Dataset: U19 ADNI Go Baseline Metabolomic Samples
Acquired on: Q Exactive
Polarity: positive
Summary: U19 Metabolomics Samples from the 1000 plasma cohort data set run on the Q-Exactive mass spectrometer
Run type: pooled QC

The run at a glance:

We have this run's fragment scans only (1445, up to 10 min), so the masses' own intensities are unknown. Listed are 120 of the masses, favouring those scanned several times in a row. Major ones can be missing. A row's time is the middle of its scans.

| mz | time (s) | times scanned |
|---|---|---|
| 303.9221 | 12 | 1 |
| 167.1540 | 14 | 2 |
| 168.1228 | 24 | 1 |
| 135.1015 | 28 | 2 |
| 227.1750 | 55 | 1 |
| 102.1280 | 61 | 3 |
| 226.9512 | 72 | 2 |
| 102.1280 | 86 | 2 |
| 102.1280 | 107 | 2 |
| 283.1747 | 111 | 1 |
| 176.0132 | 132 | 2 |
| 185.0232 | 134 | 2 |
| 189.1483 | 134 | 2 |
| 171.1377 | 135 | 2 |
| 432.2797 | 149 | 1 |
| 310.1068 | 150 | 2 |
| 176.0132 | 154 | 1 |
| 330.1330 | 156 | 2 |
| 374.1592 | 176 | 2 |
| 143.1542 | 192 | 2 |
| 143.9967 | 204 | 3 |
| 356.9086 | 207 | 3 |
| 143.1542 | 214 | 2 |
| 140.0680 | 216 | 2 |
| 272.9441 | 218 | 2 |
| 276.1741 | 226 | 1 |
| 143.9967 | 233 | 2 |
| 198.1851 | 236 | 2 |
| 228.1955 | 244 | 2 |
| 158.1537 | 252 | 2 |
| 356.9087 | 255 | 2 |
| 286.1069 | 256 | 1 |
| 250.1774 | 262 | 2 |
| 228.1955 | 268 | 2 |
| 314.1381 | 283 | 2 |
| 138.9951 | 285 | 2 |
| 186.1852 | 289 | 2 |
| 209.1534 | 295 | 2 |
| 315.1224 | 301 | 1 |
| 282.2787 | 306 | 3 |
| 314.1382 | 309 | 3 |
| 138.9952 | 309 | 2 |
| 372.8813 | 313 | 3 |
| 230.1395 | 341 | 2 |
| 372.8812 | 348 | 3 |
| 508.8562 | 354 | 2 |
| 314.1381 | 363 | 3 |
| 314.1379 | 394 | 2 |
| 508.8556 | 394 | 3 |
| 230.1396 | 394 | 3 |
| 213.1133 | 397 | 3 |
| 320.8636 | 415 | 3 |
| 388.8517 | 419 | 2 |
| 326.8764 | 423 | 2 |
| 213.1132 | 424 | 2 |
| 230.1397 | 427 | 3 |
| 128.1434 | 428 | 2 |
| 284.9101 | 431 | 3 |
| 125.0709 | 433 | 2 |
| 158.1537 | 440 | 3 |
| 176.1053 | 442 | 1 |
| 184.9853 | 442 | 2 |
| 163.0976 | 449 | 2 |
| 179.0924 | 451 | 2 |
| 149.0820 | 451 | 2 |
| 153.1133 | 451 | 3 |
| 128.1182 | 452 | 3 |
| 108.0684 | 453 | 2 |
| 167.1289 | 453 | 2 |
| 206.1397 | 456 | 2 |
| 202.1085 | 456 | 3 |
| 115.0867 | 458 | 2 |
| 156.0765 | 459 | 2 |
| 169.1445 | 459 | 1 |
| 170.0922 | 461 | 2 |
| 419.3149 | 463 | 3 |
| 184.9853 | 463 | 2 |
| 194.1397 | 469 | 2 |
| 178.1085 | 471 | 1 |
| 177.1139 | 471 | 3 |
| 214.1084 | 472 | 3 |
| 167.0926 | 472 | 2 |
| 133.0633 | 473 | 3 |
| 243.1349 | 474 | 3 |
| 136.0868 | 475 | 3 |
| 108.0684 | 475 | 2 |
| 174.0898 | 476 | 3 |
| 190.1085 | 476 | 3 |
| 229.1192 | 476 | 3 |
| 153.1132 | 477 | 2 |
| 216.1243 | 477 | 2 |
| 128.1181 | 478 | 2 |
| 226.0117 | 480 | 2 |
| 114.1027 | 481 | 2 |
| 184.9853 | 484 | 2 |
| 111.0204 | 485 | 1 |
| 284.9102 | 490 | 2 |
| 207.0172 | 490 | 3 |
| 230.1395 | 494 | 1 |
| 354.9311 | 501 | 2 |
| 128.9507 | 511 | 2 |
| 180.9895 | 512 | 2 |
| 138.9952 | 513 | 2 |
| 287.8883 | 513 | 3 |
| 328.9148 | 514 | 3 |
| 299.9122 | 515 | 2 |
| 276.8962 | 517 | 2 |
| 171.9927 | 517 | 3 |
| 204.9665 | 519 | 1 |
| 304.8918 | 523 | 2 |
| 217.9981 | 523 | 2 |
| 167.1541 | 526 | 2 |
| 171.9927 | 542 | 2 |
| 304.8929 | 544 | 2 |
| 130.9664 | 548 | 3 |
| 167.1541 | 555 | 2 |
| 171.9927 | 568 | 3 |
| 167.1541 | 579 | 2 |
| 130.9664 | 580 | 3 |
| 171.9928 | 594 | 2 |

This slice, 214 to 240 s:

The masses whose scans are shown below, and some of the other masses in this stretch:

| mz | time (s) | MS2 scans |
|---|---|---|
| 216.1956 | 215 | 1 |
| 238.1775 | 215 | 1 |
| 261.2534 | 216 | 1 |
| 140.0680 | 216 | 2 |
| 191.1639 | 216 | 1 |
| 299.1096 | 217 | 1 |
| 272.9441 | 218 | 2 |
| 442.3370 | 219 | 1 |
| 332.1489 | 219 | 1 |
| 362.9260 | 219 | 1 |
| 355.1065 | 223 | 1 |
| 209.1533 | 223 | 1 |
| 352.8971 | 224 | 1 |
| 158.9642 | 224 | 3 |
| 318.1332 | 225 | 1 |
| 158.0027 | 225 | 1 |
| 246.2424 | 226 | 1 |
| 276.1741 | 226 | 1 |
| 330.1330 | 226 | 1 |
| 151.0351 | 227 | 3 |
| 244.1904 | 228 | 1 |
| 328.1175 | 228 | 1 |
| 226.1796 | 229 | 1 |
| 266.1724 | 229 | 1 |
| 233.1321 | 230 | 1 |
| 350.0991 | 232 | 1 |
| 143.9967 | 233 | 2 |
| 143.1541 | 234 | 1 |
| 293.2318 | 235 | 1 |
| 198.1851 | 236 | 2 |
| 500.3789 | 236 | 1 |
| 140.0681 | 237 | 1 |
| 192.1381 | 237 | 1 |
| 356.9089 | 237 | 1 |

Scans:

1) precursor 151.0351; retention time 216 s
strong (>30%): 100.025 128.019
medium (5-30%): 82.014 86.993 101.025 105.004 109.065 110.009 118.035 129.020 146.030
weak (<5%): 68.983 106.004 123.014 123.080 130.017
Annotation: Likely magnesium adduct ion: MgC5H7N2O2+. (p = 0.79)

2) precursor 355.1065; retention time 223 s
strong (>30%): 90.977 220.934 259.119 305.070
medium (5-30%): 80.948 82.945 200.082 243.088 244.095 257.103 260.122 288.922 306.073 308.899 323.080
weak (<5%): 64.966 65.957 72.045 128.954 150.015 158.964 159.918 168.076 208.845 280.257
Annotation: Likely formula C14H18N4O5S ([M+H]+, ion C14H19N4O5S+). This scan alone may not settle the call. (p = 0.90).
Assigned peaks: 72.045 C3H6NO+ | 168.076 C7H10N3O2+ | 200.082 C11H10N3O+ | 243.088 C12H11N4O2+ | 244.095 C12H12N4O2+• | 257.103 C13H13N4O2+ | 259.119 C13H15N4O2+ loss of CH4O3S | 305.070 C13H13N4O3S+ | 323.080 C13H15N4O4S+ loss of CH4O

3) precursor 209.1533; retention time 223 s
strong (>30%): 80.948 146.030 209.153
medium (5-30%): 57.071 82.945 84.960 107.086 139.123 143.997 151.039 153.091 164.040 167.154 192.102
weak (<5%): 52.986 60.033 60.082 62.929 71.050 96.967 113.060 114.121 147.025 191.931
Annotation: The ion is C13H21O2+. This scan alone may not settle the call. Much of the strong signal is not assigned to this ion.

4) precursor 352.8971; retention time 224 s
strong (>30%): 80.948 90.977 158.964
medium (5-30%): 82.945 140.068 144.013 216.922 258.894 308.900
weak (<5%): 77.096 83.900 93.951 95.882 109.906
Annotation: Reads as inorganic or metal-containing ion. (p = 0.80)

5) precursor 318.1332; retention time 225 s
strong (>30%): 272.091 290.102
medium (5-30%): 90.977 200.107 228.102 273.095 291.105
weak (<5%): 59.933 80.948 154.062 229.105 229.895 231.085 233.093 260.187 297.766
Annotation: Likely formula C17H19NO5 ([M+H]+, ion C17H20NO5+). This scan alone may not settle the call. (p = 0.92).
Possible structures for C17H19NO5 [M+H]+ (probability): CCC1(CC(=O)O)OCCc2c1[nH]c1c(CC(=O)O)cccc21 (in silico) (0.12) | something else (0.88)
Assigned peaks: 200.107 C13H14NO+ | 228.102 C14H14NO2+ loss of C3H6O3 | 272.091 C15H14NO4+ loss of C2H6O | 290.102 C15H16NO5+ loss of C2H4

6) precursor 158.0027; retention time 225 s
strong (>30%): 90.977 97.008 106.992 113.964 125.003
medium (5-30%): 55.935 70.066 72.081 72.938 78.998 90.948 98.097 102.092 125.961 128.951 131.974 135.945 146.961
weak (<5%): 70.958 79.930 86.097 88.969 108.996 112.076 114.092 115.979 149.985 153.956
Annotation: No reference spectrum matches. No confident formula.

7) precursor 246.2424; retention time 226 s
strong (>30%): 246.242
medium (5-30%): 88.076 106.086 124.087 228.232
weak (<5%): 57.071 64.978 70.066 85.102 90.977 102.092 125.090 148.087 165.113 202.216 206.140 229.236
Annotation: The ion is C14H32NO2+.

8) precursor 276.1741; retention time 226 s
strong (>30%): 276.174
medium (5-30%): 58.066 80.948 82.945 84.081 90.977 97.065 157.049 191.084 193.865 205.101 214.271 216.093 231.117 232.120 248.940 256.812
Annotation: Tentatively cyclobenzaprine, CN(C)CCC=C1c2ccccc2C=Cc2ccccc21 (C20H21N, [M+H]+).

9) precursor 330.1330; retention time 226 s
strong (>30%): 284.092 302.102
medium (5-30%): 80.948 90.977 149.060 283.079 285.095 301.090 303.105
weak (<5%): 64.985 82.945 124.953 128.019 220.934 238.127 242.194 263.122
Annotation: Likely formula C18H19NO5 ([M+H]+, ion C18H20NO5+). This scan alone may not settle the call. (p = 0.92).
Assigned peaks: 149.060 C9H9O2+ | 284.092 C16H14NO4+ loss of C2H6O | 302.102 C16H16NO5+ loss of C2H4

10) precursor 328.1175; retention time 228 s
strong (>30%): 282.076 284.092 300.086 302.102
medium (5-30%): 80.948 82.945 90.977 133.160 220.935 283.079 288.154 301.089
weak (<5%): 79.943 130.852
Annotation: Likely formula C18H17NO5 ([M+H]+, ion C18H18NO5+). This scan alone may not settle the call. (p = 0.87).
Assigned peaks: 282.076 C16H12NO4+ loss of C2H6O | 284.092 C16H14NO4+ loss of C2H4O | 300.086 C16H14NO5+ loss of C2H4 | 302.102 C16H16NO5+ loss of C2H2

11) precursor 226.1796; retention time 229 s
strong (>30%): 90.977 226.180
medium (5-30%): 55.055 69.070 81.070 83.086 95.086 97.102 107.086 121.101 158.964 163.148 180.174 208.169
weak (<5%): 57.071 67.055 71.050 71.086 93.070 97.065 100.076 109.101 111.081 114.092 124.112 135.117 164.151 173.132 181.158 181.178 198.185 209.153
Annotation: Tentative composition C13H24NO2+. Much of the strong signal is not assigned to this ion.

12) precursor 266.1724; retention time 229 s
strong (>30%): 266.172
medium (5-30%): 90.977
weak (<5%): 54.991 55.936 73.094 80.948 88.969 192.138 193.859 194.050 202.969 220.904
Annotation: The ion is C13H25NNaO3+. Another ion of the same compound would help confirm this.

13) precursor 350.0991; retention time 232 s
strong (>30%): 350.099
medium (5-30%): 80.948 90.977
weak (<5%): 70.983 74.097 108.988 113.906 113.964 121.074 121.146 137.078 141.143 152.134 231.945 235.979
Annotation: Elutes with scan 10, and together they fit one molecule, C18H17NO5, as [M+H]+ there and [M+Na]+ here. That would make the ion C18H17NNaO5+.

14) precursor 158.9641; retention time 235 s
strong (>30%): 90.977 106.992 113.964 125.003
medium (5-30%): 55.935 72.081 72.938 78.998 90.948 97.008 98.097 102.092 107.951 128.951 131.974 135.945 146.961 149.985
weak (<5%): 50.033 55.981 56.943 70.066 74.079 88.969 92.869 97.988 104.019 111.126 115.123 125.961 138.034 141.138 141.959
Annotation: Reads as salt cluster ion. This scan alone may not settle the call. (p = 0.78)

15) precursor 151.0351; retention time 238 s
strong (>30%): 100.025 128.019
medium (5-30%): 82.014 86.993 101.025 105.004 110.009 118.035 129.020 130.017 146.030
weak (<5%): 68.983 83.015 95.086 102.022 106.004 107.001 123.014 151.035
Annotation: Likely magnesium adduct ion: MgC5H7N2O2+. (p = 0.79)

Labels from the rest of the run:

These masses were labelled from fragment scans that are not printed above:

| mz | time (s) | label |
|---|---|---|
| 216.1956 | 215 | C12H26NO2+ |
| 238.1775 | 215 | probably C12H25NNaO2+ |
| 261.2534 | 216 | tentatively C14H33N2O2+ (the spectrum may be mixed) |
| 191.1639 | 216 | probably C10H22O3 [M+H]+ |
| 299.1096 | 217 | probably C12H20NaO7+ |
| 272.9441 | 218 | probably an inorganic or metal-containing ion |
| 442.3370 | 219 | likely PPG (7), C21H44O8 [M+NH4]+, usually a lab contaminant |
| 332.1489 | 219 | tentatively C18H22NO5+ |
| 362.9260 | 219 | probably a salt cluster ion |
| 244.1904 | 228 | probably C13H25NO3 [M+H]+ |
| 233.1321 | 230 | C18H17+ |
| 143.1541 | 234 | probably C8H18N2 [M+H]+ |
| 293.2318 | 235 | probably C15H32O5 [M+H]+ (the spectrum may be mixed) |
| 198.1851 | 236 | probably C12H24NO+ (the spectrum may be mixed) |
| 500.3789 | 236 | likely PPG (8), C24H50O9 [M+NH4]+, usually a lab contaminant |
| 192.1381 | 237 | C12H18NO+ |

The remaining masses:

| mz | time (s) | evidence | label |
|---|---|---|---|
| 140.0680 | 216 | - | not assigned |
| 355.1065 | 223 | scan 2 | probably C14H18N4O5S [M+H]+ |
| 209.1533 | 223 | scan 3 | probably C13H21O2+ (the spectrum may be mixed) |
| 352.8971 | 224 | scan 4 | probably an inorganic or metal-containing ion |
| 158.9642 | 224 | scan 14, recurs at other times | probably a salt cluster ion (perhaps background, or a peak's tail) |
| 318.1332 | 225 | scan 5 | probably C17H19NO5 [M+H]+ |
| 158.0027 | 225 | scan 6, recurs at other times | not assigned (perhaps background, or a peak's tail) |
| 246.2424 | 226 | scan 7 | probably C14H32NO2+ |
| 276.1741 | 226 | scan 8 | tentatively cyclobenzaprine, C20H21N [M+H]+ |
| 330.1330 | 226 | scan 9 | probably C18H19NO5 [M+H]+ |
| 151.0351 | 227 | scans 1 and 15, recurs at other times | probably a magnesium adduct ion (perhaps background, or a peak's tail) |
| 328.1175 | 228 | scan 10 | probably C18H17NO5 [M+H]+ |
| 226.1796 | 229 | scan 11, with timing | probably [M+H-H2O]+ of the molecule that gives 244.1904 (C13H25NO3) |
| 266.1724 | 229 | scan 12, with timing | probably [M+Na]+ of the molecule that gives 244.1904 (C13H25NO3) |
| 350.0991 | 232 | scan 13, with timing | probably [M+Na]+ of the molecule that gives 328.1175 (C18H17NO5) |
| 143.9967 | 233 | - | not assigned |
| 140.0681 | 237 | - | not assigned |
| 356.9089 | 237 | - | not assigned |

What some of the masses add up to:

- At 228 s, 3 masses probably come from one molecule, C13H25NO3: 244.1904 [M+H]+, 266.1724 [M+Na]+ and 226.1796 [M+H-H2O]+.
- At 228 s, 2 masses probably come from one molecule, C18H17NO5: 328.1175 [M+H]+ and 350.0991 [M+Na]+.